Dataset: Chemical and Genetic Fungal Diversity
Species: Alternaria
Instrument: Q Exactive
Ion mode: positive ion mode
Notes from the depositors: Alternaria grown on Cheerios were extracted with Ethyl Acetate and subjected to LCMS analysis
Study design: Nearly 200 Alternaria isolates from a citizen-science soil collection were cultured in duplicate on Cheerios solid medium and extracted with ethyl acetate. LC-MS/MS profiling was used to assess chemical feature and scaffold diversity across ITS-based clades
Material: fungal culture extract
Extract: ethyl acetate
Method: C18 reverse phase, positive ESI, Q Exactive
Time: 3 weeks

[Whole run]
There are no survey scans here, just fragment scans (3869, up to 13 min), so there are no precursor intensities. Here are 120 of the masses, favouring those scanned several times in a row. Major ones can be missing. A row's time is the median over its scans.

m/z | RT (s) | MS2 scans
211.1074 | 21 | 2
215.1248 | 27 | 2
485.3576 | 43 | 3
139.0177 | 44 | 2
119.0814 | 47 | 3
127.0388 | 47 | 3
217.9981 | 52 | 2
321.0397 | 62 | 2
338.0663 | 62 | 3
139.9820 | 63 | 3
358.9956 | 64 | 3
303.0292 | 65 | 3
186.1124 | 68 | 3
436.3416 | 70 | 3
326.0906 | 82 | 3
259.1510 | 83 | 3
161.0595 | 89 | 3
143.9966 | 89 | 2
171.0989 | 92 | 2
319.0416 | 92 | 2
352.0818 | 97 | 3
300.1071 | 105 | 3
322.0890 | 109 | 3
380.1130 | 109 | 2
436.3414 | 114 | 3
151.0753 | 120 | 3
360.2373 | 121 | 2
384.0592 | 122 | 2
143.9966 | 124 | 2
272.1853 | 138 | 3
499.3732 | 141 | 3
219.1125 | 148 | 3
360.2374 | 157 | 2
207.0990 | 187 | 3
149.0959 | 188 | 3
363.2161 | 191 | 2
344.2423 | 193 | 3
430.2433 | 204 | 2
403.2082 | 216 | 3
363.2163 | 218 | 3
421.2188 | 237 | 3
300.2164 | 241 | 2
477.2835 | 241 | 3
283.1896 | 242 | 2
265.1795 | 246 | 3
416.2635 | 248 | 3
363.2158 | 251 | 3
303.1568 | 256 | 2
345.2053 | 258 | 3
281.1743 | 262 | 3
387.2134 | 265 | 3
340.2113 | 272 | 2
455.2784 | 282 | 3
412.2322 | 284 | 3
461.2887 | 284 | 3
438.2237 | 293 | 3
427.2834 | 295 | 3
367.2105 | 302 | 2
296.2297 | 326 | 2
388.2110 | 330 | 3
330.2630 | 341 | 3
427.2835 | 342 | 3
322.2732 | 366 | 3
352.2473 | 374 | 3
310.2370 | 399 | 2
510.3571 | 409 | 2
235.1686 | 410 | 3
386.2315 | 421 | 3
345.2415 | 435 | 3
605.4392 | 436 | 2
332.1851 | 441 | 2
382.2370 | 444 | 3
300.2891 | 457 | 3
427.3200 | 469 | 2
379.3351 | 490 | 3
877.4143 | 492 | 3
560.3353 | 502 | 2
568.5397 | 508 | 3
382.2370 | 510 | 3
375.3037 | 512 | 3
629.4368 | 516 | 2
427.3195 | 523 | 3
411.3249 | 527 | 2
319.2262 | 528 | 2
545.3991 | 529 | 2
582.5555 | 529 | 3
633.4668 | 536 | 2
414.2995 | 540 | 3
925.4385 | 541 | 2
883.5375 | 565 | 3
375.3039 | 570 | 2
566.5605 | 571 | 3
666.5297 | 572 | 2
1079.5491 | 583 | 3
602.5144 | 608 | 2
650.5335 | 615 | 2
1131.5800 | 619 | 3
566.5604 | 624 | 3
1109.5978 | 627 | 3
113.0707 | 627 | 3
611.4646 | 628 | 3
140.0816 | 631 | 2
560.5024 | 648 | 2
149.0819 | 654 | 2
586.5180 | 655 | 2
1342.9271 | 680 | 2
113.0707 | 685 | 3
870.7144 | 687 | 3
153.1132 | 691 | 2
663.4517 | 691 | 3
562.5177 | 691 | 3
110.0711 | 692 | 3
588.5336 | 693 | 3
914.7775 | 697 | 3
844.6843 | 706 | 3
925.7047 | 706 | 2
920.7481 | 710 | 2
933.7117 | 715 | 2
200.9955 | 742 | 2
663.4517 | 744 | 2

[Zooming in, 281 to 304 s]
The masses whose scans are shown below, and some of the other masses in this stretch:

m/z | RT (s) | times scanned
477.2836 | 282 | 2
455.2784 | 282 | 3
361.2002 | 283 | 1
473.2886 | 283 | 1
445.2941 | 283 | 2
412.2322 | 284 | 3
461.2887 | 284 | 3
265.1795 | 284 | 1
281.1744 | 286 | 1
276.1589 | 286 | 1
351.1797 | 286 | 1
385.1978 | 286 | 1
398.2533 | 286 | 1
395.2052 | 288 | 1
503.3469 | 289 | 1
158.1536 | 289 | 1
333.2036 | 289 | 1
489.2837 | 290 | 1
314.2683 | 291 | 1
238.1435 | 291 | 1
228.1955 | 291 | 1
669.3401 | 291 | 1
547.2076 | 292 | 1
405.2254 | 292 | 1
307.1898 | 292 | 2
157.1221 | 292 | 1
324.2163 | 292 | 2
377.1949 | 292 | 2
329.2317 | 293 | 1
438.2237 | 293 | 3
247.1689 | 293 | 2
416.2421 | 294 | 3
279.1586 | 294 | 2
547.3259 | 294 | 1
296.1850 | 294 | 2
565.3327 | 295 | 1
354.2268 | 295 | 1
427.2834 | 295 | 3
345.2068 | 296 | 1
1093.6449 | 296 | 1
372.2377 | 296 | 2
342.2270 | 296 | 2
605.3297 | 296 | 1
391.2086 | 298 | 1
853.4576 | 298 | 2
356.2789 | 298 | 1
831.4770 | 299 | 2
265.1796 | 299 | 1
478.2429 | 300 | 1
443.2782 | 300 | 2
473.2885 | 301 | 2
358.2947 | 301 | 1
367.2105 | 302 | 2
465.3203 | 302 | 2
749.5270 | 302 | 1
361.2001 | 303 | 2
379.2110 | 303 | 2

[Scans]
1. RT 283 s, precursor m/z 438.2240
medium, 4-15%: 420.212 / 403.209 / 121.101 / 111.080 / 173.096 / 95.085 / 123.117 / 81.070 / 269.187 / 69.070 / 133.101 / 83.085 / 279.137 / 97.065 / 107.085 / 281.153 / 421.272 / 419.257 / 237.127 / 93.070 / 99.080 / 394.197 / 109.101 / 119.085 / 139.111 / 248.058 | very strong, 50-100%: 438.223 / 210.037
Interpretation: C24H33NNaO5+; most likely C24H33NO5 as [M+Na]+. No structure assigned. A better scan would help confirm this. Confidence 0.86.
Fragment ions: m/z 69.070 C5H9+ | m/z 81.070 C6H9+ | m/z 83.085 C6H11+ | m/z 93.070 C7H9+ | m/z 95.085 C7H11+ | m/z 97.065 C6H9O+ | m/z 99.080 C6H11O+ | m/z 107.085 C8H11+ | m/z 109.101 C8H13+ | m/z 111.080 C7H11O+ | m/z 119.085 C9H11+ | m/z 123.117 C9H15+ | m/z 133.101 C10H13+ | m/z 139.111 C9H15O+ | m/z 173.096 C12H13O+ | m/z 210.037 C7H9NNaO5+ | m/z 237.127 C17H17O+ | m/z 269.187 C17H26NaO+ (C7H7NO4 lost) | m/z 279.137 C19H19O2+ | m/z 281.153 C19H21O2+ (C5H12NNaO3 lost) | m/z 394.197 C22H29NNaO4+ (C2H4O lost) | m/z 420.212 C24H31NNaO4+ (H2O lost) | m/z 438.223 precursor

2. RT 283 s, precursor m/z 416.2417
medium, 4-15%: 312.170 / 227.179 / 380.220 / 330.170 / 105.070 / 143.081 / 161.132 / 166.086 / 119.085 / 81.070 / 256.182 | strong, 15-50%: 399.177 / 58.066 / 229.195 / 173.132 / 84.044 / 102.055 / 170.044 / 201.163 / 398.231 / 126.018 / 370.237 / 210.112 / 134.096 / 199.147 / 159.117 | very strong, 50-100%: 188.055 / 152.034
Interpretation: C24H34NO5+; most likely C24H33NO5 as [M+H]+. No structure assigned. Confidence 0.95.
Fragment ions: m/z 58.066 C3H8N+ | m/z 81.070 C6H9+ | m/z 84.044 C4H6NO+ | m/z 102.055 C4H8NO2+ | m/z 105.070 C8H9+ | m/z 119.085 C9H11+ | m/z 126.018 C5H4NO3+ | m/z 134.096 C9H12N+ | m/z 152.034 C7H6NO3+ | m/z 159.117 C12H15+ | m/z 161.132 C12H17+ | m/z 166.086 C9H12NO2+ | m/z 170.044 C7H8NO4+ | m/z 173.132 C13H17+ | m/z 188.055 C7H10NO5+ | m/z 199.147 C15H19+ | m/z 201.163 C15H21+ | m/z 210.112 C11H16NO3+ | m/z 227.179 C17H23+ (C7H11NO5 lost) | m/z 229.195 C17H25+ (C7H9NO5 lost) | m/z 330.170 C19H24NO4+ (C5H10O lost) | m/z 370.237 C23H32NO3+ (CH2O2 lost) | m/z 380.220 C24H30NO3+ (2 H2O lost) | m/z 398.231 C24H32NO4+ (H2O lost)

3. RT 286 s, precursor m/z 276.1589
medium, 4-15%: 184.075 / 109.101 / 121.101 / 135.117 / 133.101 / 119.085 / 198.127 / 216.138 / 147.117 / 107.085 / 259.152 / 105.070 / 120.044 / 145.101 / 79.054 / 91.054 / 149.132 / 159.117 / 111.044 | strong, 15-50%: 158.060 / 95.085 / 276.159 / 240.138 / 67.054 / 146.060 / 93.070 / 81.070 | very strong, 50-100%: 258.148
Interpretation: The ion is C16H22NO3+. Confidence 0.99.
Fragment ions: m/z 67.054 C5H7+ | m/z 79.054 C6H7+ (C10H15NO3 lost) | m/z 81.070 C6H9+ (C10H13NO3 lost) | m/z 91.054 C7H7+ (C9H15NO3 lost) | m/z 93.070 C7H9+ (C9H13NO3 lost) | m/z 95.085 C7H11+ (C9H11NO3 lost) | m/z 105.070 C8H9+ (C8H13NO3 lost) | m/z 107.085 C8H11+ (C8H11NO3 lost) | m/z 109.101 C8H13+ (C8H9NO3 lost) | m/z 111.044 C6H7O2+ (C10H15NO lost) | m/z 119.085 C9H11+ (C7H11NO3 lost) | m/z 120.044 C7H6NO+ (C9H16O2 lost) | m/z 133.101 C10H13+ (C6H9NO3 lost) | m/z 135.117 C10H15+ (C6H7NO3 lost) | m/z 145.101 C11H13+ (C5H9NO3 lost) | m/z 146.060 C9H8NO+ (C7H14O2 lost) | m/z 147.117 C11H15+ (C5H7NO3 lost) | m/z 149.132 C11H17+ (C5H5NO3 lost) | m/z 158.060 C10H8NO+ (C6H14O2 lost) | m/z 159.117 C12H15+ (C4H7NO3 lost) | m/z 198.127 C14H16N+ (C2H6O3 lost) | m/z 216.138 C14H18NO+ (C2H4O2 lost) | m/z 240.138 C16H18NO+ (2 H2O lost) | m/z 258.148 C16H20NO2+ (H2O lost) | m/z 276.159 precursor

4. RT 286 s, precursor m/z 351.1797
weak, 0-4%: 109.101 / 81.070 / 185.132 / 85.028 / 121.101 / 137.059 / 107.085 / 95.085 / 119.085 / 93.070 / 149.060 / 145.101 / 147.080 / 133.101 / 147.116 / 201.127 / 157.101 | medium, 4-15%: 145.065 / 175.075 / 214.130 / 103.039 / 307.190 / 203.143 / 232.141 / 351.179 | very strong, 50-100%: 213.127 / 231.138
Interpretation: C19H27O6+; most likely C19H26O6 as [M+H]+. No structure assigned. Confidence 0.97.
Fragment ions: m/z 103.039 C4H7O3+ | m/z 145.065 C10H9O+ | m/z 175.075 C11H11O2+ (C8H16O4 lost) | m/z 203.143 C14H19O+ (C5H8O5 lost) | m/z 213.127 C15H17O+ (C4H10O5 lost) | m/z 231.138 C15H19O2+ (C4H8O4 lost) | m/z 307.190 C18H27O4+ (CO2 lost) | m/z 351.179 precursor

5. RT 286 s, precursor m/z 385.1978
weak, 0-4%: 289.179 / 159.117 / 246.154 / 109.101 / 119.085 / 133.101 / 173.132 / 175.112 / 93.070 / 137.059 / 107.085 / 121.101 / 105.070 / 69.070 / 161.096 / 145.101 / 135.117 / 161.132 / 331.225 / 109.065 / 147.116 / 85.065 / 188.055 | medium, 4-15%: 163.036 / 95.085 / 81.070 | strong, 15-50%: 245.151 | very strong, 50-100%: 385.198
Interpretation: C21H30NaO5+; most likely C21H30O5 as [M+Na]+. No structure assigned. Confidence 0.92.
Fragment ions: m/z 69.070 C5H9+ | m/z 81.070 C6H9+ | m/z 85.065 C5H9O+ | m/z 93.070 C7H9+ | m/z 95.085 C7H11+ | m/z 105.070 C8H9+ | m/z 107.085 C8H11+ | m/z 109.065 C7H9O+ | m/z 109.101 C8H13+ | m/z 119.085 C9H11+ | m/z 133.101 C10H13+ | m/z 135.117 C10H15+ | m/z 137.059 C8H9O2+ | m/z 145.101 C11H13+ | m/z 147.116 C11H15+ | m/z 159.117 C12H15+ | m/z 161.096 C11H13O+ | m/z 161.132 C12H17+ | m/z 163.036 C7H8NaO3+ | m/z 173.132 C13H17+ | m/z 175.112 C12H15O+ | m/z 245.151 C14H22NaO2+ (C7H8O3 lost) | m/z 289.179 C18H25O3+ (C3H5NaO2 lost) | m/z 385.198 precursor

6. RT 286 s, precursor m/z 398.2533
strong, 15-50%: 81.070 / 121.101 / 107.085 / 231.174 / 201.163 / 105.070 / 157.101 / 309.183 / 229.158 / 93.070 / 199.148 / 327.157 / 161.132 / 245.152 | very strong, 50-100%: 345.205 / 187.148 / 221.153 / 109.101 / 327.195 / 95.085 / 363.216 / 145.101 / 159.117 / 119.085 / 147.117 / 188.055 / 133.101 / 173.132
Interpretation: Ion formula probably C21H36NO6+. Confidence 0.56.
Fragment ions: m/z 81.070 C6H9+ | m/z 93.070 C7H9+ | m/z 95.085 C7H11+ | m/z 105.070 C8H9+ | m/z 107.085 C8H11+ | m/z 109.101 C8H13+ | m/z 119.085 C9H11+ | m/z 133.101 C10H13+ | m/z 145.101 C11H13+ | m/z 147.117 C11H15+ | m/z 157.101 C12H13+ | m/z 159.117 C12H15+ | m/z 161.132 C12H17+ | m/z 173.132 C13H17+ | m/z 187.148 C14H19+ | m/z 188.055 C7H10NO5+ | m/z 199.148 C15H19+ | m/z 201.163 C15H21+ (C6H15NO6 lost) | m/z 221.153 C14H21O2+ (C7H15NO4 lost) | m/z 231.174 C16H23O+ (C5H13NO5 lost) | m/z 309.183 C21H25O2+ | m/z 327.195 C21H27O3+ | m/z 345.205 C21H29O4+ (2 H2O + NH3 lost) | m/z 363.216 C21H31O5+ (H2O + NH3 lost)

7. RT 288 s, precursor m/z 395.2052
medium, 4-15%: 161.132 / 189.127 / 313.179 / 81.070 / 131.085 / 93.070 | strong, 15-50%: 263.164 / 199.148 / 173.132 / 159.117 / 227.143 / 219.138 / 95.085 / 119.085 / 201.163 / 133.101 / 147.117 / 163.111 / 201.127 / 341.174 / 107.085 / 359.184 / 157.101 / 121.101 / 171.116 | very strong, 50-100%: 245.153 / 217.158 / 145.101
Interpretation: Ion formula probably C21H31O7+. This ion alone may not settle the call. Confidence 0.86.
Fragment ions: m/z 81.070 C6H9+ | m/z 93.070 C7H9+ | m/z 95.085 C7H11+ | m/z 107.085 C8H11+ | m/z 119.085 C9H11+ | m/z 131.085 C10H11+ | m/z 133.101 C10H13+ | m/z 145.101 C11H13+ | m/z 147.117 C11H15+ | m/z 157.101 C12H13+ | m/z 159.117 C12H15+ | m/z 161.132 C12H17+ | m/z 163.111 C11H15O+ | m/z 171.116 C13H15+ | m/z 173.132 C13H17+ | m/z 189.127 C13H17O+ | m/z 199.148 C15H19+ (C6H12O7 lost) | m/z 201.127 C14H17O+ (C7H14O6 lost) | m/z 201.163 C15H21+ (C6H10O7 lost) | m/z 217.158 C15H21O+ (C6H10O6 lost) | m/z 219.138 C14H19O2+ (C7H12O5 lost) | m/z 227.143 C16H19O+ (C5H12O6 lost) | m/z 245.153 C16H21O2+ (C5H10O5 lost) | m/z 263.164 C16H23O3+ (C5H8O4 lost) | m/z 313.179 C20H25O3+ | m/z 341.174 C21H25O4+ (3 H2O lost) | m/z 359.184 C21H27O5+ (2 H2O lost)

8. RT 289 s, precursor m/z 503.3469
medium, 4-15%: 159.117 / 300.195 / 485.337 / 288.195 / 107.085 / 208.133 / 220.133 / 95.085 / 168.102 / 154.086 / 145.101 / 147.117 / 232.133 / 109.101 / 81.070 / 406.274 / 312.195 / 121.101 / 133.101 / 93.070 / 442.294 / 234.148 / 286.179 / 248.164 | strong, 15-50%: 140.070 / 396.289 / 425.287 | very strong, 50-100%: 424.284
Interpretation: The ion is C29H47N2O5+. Confidence 0.94.
Fragment ions: m/z 81.070 C6H9+ | m/z 93.070 C7H9+ | m/z 95.085 C7H11+ | m/z 107.085 C8H11+ | m/z 109.101 C8H13+ | m/z 133.101 C10H13+ | m/z 140.070 C7H10NO2+ | m/z 145.101 C11H13+ | m/z 147.117 C11H15+ | m/z 154.086 C8H12NO2+ | m/z 159.117 C12H15+ | m/z 168.102 C9H14NO2+ | m/z 208.133 C12H18NO2+ | m/z 220.133 C13H18NO2+ | m/z 232.133 C14H18NO2+ | m/z 234.148 C14H20NO2+ | m/z 248.164 C15H22NO2+ | m/z 286.179 C18H24NO2+ | m/z 288.195 C18H26NO2+ | m/z 300.195 C19H26NO2+ | m/z 312.195 C20H26NO2+ (C9H21NO3 lost) | m/z 396.289 C26H38NO2+ (C3H9NO3 lost) | m/z 406.274 C27H36NO2+ | m/z 424.284 C27H38NO3+ | m/z 442.294 C27H40NO4+ (C2H7NO lost) | m/z 485.337 C29H45N2O4+ (H2O lost)

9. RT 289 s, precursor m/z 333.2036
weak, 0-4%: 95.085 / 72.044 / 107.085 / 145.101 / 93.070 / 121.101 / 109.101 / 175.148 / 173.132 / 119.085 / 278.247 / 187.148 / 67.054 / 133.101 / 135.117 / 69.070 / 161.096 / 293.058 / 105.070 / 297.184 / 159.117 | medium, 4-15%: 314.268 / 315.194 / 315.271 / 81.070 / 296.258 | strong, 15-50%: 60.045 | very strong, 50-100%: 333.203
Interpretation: Ion formula probably C18H30NaO4+. This ion alone may not settle the call.

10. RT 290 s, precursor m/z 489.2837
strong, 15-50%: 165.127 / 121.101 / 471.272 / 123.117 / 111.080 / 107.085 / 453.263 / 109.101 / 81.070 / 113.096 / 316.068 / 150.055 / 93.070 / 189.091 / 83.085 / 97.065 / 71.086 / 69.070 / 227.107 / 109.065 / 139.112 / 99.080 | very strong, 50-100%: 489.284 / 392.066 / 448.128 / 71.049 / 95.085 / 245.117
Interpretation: Ion formula probably C28H41O7+. A better scan would help confirm this. Confidence 0.90.
Fragment ions: m/z 69.070 C5H9+ | m/z 71.049 C4H7O+ | m/z 71.086 C5H11+ | m/z 81.070 C6H9+ | m/z 83.085 C6H11+ | m/z 93.070 C7H9+ | m/z 95.085 C7H11+ | m/z 97.065 C6H9O+ | m/z 99.080 C6H11O+ | m/z 107.085 C8H11+ | m/z 109.065 C7H9O+ | m/z 109.101 C8H13+ | m/z 111.080 C7H11O+ | m/z 113.096 C7H13O+ | m/z 123.117 C9H15+ | m/z 139.112 C9H15O+ | m/z 165.127 C11H17O+ | m/z 189.091 C12H13O2+ | m/z 227.107 C15H15O2+ | m/z 245.117 C15H17O3+ | m/z 453.263 C28H37O5+ (2 H2O lost) | m/z 471.272 C28H39O6+ (H2O lost) | m/z 489.284 precursor

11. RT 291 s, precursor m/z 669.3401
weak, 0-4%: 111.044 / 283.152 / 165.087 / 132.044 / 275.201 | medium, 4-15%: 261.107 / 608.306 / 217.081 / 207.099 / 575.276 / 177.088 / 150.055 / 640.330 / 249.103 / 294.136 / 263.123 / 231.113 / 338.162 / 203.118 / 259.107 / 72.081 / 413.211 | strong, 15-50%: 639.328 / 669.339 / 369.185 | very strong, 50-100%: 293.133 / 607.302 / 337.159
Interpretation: Ion formula probably C24H46N12NaO9+. Confidence 0.68.
Ranked candidates for C24H46N12O9 [M+Na]+: 18% COCN(COC)c1nc(NCOCNc2nc(N(COC)COC)nc(N(COC)COC)n2)nc(N(COC)COC)n1 | 82% not listed
Fragment ions: m/z 72.081 C4H10N+ | m/z 150.055 C8H8NO2+ | m/z 203.118 C12H15N2O+ | m/z 217.081 C7H10N6NaO+ | m/z 231.113 C13H15N2O2+ | m/z 259.107 C14H15N2O3+ | m/z 607.302 C22H40N12NaO7+ (C2H6O2 lost) | m/z 639.328 C23H44N12NaO8+ (CH2O lost) | m/z 669.339 precursor

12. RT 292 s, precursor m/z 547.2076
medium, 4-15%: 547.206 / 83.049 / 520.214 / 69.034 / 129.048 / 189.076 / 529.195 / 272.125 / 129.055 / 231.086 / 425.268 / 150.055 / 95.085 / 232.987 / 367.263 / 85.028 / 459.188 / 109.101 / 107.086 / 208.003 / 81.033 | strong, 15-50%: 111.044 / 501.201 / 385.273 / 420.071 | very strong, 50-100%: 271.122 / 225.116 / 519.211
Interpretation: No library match. No formula scored well. Fragments with one fitting formula: 129.055 C6H9O3+, 111.044 C6H7O2+, 109.101 C8H13+, 107.086 C8H11+, 95.085 C7H11+, 85.028 C4H5O2+, 83.049 C5H7O+, 81.033 C5H5O+, 69.034 C4H5O+.

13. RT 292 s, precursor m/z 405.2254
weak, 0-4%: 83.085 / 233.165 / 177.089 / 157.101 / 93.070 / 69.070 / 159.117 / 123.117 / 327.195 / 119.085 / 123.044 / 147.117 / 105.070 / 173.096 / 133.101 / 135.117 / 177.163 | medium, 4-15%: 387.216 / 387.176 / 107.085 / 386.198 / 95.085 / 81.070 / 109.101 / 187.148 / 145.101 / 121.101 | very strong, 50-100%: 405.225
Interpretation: C23H33O6+; most likely C23H32O6 as [M+H]+. No structure assigned. A better scan would help confirm this. Confidence 0.84.
Fragment ions: m/z 69.070 C5H9+ | m/z 81.070 C6H9+ | m/z 83.085 C6H11+ | m/z 93.070 C7H9+ | m/z 95.085 C7H11+ | m/z 105.070 C8H9+ | m/z 107.085 C8H11+ | m/z 109.101 C8H13+ | m/z 119.085 C9H11+ | m/z 123.044 C7H7O2+ | m/z 123.117 C9H15+ | m/z 133.101 C10H13+ | m/z 135.117 C10H15+ | m/z 145.101 C11H13+ | m/z 147.117 C11H15+ | m/z 157.101 C12H13+ | m/z 159.117 C12H15+ | m/z 173.096 C12H13O+ | m/z 177.163 C13H21+ | m/z 187.148 C14H19+ | m/z 327.195 C21H27O3+ (C2H6O3 lost) | m/z 387.216 C23H31O5+ (H2O lost) | m/z 405.225 precursor

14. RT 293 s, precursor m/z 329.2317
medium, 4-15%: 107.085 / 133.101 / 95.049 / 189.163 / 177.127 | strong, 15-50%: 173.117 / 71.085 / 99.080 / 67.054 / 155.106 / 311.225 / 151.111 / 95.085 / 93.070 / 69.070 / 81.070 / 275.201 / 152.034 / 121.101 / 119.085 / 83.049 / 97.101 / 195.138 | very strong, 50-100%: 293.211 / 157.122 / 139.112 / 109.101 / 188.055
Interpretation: C18H33O5+; most likely C18H32O5 as [M+H]+. No structure assigned. Confidence 0.80.
Fragment ions: m/z 67.054 C5H7+ | m/z 69.070 C5H9+ | m/z 71.085 C5H11+ | m/z 81.070 C6H9+ | m/z 83.049 C5H7O+ | m/z 93.070 C7H9+ | m/z 95.049 C6H7O+ | m/z 95.085 C7H11+ | m/z 97.101 C7H13+ | m/z 99.080 C6H11O+ | m/z 107.085 C8H11+ | m/z 109.101 C8H13+ | m/z 119.085 C9H11+ | m/z 133.101 C10H13+ | m/z 139.112 C9H15O+ (C9H18O4 lost) | m/z 151.111 C10H15O+ (C8H18O4 lost) | m/z 155.106 C9H15O2+ (C9H18O3 lost) | m/z 157.122 C9H17O2+ (C9H16O3 lost) | m/z 173.117 C9H17O3+ (C9H16O2 lost) | m/z 177.127 C12H17O+ | m/z 195.138 C12H19O2+ (C6H14O3 lost) | m/z 275.201 C18H27O2+ (3 H2O lost) | m/z 293.211 C18H29O3+ (2 H2O lost)

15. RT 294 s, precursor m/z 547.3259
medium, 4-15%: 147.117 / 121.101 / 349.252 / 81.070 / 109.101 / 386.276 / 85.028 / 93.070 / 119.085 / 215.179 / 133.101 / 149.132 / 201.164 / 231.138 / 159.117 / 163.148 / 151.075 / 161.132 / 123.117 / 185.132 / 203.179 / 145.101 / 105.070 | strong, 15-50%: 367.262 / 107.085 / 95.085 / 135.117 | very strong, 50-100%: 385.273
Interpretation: C31H47O8+; most likely C31H46O8 as [M+H]+. No structure assigned. Confidence 0.85.
Fragment ions: m/z 81.070 C6H9+ | m/z 85.028 C4H5O2+ | m/z 93.070 C7H9+ | m/z 95.085 C7H11+ | m/z 105.070 C8H9+ | m/z 107.085 C8H11+ | m/z 109.101 C8H13+ | m/z 119.085 C9H11+ | m/z 123.117 C9H15+ | m/z 133.101 C10H13+ | m/z 135.117 C10H15+ | m/z 145.101 C11H13+ | m/z 147.117 C11H15+ | m/z 149.132 C11H17+ | m/z 151.075 C9H11O2+ | m/z 159.117 C12H15+ | m/z 161.132 C12H17+ | m/z 163.148 C12H19+ | m/z 185.132 C14H17+ | m/z 201.164 C15H21+ | m/z 203.179 C15H23+ | m/z 215.179 C16H23+ | m/z 231.138 C15H19O2+ | m/z 349.252 C25H33O+ (C6H14O7 lost) | m/z 367.262 C25H35O2+ (C6H12O6 lost) | m/z 385.273 C25H37O3+ (C6H10O5 lost)

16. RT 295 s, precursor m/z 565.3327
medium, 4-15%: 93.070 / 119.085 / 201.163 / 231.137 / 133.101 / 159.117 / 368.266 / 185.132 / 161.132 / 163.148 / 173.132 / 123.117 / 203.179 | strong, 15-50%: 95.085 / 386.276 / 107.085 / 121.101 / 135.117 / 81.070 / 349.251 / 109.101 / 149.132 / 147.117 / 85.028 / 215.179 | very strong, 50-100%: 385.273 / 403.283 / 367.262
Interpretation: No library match. No formula scored well. Fragments with one fitting formula: 173.132 C13H17+, 163.148 C12H19+, 161.132 C12H17+, 159.117 C12H15+, 149.132 C11H17+, 147.117 C11H15+, 135.117 C10H15+, 133.101 C10H13+, 123.117 C9H15+, 119.085 C9H11+, 109.101 C8H13+, 107.085 C8H11+, 95.085 C7H11+, 93.070 C7H9+, 85.028 C4H5O2+, 81.070 C6H9+.

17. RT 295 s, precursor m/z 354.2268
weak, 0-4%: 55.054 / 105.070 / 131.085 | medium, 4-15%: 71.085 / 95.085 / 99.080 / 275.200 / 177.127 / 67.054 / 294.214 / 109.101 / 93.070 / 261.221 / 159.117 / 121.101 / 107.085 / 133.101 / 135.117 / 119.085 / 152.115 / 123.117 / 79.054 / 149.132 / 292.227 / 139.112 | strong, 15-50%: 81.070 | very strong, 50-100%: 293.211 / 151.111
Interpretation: Ion formula probably C19H32NO5+. Confidence 0.77.
Fragment ions: m/z 67.054 C5H7+ | m/z 71.085 C5H11+ | m/z 79.054 C6H7+ | m/z 81.070 C6H9+ | m/z 93.070 C7H9+ | m/z 95.085 C7H11+ | m/z 99.080 C6H11O+ | m/z 107.085 C8H11+ | m/z 109.101 C8H13+ | m/z 119.085 C9H11+ | m/z 123.117 C9H15+ | m/z 133.101 C10H13+ | m/z 135.117 C10H15+ | m/z 139.112 C9H15O+ | m/z 149.132 C11H17+ | m/z 151.111 C10H15O+ | m/z 159.117 C12H15+ (C7H17NO5 lost) | m/z 177.127 C12H17O+ (C7H15NO4 lost) | m/z 261.221 C18H29O+ (CH3NO4 lost) | m/z 275.200 C18H27O2+ (CH5NO3 lost) | m/z 292.227 C18H30NO2+ (CH2O3 lost) | m/z 293.211 C18H29O3+ (CH3NO2 lost)

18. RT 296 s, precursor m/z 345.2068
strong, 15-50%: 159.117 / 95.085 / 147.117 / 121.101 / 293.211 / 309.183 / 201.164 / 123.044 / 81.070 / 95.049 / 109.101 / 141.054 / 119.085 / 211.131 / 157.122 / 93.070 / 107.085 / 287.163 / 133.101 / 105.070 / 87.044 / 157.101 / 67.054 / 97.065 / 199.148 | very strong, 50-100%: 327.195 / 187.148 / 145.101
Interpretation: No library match. No formula scored well. Fragments with one fitting formula: 159.117 C12H15+, 157.122 C9H17O2+, 157.101 C12H13+, 147.117 C11H15+, 145.101 C11H13+, 141.054 C7H9O3+, 133.101 C10H13+, 123.044 C7H7O2+, 119.085 C9H11+, 109.101 C8H13+, 107.085 C8H11+, 105.070 C8H9+, 97.065 C6H9O+, 95.085 C7H11+, 95.049 C6H7O+, 93.070 C7H9+, 87.044 C4H7O2+, 81.070 C6H9+, 67.054 C5H7+.

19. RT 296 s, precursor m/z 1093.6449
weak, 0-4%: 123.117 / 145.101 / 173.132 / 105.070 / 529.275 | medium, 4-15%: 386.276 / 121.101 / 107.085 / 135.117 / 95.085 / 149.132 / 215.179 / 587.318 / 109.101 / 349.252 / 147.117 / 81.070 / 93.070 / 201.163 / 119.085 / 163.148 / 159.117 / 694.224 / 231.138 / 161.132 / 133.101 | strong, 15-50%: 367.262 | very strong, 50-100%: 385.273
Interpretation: Appears at about the same time as scan 15, and the two masses fit one molecule, C31H46O8, as [M+H]+ there and [2M+H]+ here. From this scan alone: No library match. No formula scored well. Fragments with one fitting formula: 149.132 C11H17+, 147.117 C11H15+, 135.117 C10H15+, 109.101 C8H13+, 107.085 C8H11+, 95.085 C7H11+, 93.070 C7H9+, 81.070 C6H9+.

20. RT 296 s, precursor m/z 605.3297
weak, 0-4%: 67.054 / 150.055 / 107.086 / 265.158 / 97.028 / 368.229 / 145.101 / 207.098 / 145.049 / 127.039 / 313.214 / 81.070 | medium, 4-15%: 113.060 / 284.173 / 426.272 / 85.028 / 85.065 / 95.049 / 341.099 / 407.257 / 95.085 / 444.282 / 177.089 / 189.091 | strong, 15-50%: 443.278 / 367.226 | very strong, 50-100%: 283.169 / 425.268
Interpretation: C33H49O10+; most likely C33H48O10 as [M+H]+. No structure assigned. Confidence 0.87. Likely class: Steroids and steroid derivatives.
Fragment ions: m/z 85.028 C4H5O2+ | m/z 85.065 C5H9O+ | m/z 95.049 C6H7O+ | m/z 95.085 C7H11+ | m/z 113.060 C6H9O2+ | m/z 189.091 C12H13O2+ | m/z 283.169 C19H23O2+ | m/z 367.226 C24H31O3+ | m/z 407.257 C27H35O3+ (C6H14O7 lost) | m/z 425.268 C27H37O4+ (C6H12O6 lost) | m/z 443.278 C27H39O5+ (C6H10O5 lost)

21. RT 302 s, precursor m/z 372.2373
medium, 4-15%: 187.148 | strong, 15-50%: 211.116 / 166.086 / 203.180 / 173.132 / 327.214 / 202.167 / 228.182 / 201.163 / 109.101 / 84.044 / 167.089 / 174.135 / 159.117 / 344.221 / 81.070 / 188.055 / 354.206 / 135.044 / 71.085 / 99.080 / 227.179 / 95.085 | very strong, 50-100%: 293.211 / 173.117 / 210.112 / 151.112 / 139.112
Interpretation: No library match. Ranked ion formulas (unconfirmed): C19H34NO6+, score 0.32. Fragments with one fitting formula: 173.117 C9H17O3+, 159.117 C12H15+, 151.112 C10H15O+, 139.112 C9H15O+, 109.101 C8H13+, 99.080 C6H11O+, 95.085 C7H11+, 84.044 C4H6NO+, 81.070 C6H9+, 71.085 C5H11+. Commonly read as 84.044 (glutamate or glutamine fragment), though other structures fit.

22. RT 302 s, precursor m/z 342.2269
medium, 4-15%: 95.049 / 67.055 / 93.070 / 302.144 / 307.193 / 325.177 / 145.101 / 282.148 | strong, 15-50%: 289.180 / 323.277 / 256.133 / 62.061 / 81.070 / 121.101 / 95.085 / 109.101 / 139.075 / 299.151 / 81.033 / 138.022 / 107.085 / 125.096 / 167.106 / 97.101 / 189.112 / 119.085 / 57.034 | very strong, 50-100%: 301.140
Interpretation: Ion formula probably C18H32NO5+. Confidence 0.77.
Fragment ions: m/z 57.034 C3H5O+ | m/z 67.055 C5H7+ | m/z 81.033 C5H5O+ | m/z 81.070 C6H9+ | m/z 93.070 C7H9+ | m/z 95.049 C6H7O+ | m/z 95.085 C7H11+ | m/z 97.101 C7H13+ | m/z 107.085 C8H11+ | m/z 109.101 C8H13+ | m/z 119.085 C9H11+ | m/z 125.096 C8H13O+ | m/z 139.075 C8H11O2+ | m/z 145.101 C11H13+ | m/z 167.106 C10H15O2+ (C8H17NO3 lost) | m/z 189.112 C9H17O4+ (C9H15NO lost) | m/z 289.180 C18H25O3+ (2 H2O + NH3 lost)

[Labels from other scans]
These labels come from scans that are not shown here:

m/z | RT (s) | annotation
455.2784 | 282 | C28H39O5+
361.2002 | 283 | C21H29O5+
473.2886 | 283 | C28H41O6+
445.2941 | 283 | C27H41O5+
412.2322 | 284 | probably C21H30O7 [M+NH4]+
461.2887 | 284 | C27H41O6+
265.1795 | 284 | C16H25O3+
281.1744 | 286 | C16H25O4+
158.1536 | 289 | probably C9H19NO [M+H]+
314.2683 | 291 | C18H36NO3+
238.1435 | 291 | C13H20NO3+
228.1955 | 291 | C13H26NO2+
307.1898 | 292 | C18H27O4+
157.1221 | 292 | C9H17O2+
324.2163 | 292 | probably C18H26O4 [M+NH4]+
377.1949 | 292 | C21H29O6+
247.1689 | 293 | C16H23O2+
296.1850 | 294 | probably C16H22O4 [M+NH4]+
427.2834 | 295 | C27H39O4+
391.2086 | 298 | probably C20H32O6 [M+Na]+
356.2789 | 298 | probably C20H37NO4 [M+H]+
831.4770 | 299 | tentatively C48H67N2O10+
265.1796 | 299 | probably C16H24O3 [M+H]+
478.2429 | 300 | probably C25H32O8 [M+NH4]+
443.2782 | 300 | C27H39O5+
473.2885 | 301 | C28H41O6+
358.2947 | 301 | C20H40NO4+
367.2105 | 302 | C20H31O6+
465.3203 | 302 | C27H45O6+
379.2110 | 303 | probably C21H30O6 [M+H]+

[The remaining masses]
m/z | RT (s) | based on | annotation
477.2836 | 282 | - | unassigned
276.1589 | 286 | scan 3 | C16H22NO3+
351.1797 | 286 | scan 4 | probably C19H26O6 [M+H]+
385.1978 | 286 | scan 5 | probably C21H30O5 [M+Na]+
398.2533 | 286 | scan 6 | tentatively C21H36NO6+
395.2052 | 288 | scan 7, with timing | probably [M+H]+ of the molecule that gives 412.2322 (C21H30O7)
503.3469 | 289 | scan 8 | C29H47N2O5+
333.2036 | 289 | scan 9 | tentatively C18H30NaO4+
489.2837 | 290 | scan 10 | tentatively C28H41O7+
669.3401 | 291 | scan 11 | tentatively C24H46N12NaO9+
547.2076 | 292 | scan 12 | unassigned
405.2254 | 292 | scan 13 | probably C23H32O6 [M+H]+
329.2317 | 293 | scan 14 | probably C18H32O5 [M+H]+
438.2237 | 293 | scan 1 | probably C24H33NO5 [M+Na]+
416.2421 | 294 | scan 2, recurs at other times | probably C24H33NO5 [M+H]+ (perhaps background, or a peak's tail)
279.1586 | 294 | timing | probably [M+H]+ of the molecule that gives 296.1850 (C16H22O4)
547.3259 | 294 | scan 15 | probably C31H46O8 [M+H]+
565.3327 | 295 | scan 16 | unassigned
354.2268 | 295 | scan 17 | tentatively C19H32NO5+
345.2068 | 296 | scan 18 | unassigned
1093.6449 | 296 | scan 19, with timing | probably [2M+H]+ of the molecule that gives 547.3259 (C31H46O8)
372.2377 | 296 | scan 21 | unassigned
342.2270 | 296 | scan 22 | tentatively C18H32NO5+
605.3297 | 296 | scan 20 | probably C33H48O10 [M+H]+
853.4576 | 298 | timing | probably [2M+Na]+ of the molecule that gives 438.2237 (C24H33NO5)
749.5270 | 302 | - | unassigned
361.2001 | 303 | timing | probably [M+H-H2O]+ of the molecule that gives 379.2110 (C21H30O6)

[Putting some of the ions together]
- At 284 s, 2 masses probably come from one molecule, C21H30O7: 412.2322 [M+NH4]+ and 395.2052 [M+H]+.
- At 293 s, 2 masses probably come from one molecule, C24H33NO5: 438.2237 [M+Na]+ and 853.4576 [2M+Na]+.
- At 294 s, 2 masses probably come from one molecule, C31H46O8: 547.3259 [M+H]+ and 1093.6449 [2M+H]+.
- At 294 s, 2 masses probably come from one molecule, C16H22O4: 296.1850 [M+NH4]+ and 279.1586 [M+H]+.
- At 303 s, 2 masses probably come from one molecule, C21H30O6: 379.2110 [M+H]+ and 361.2001 [M+H-H2O]+.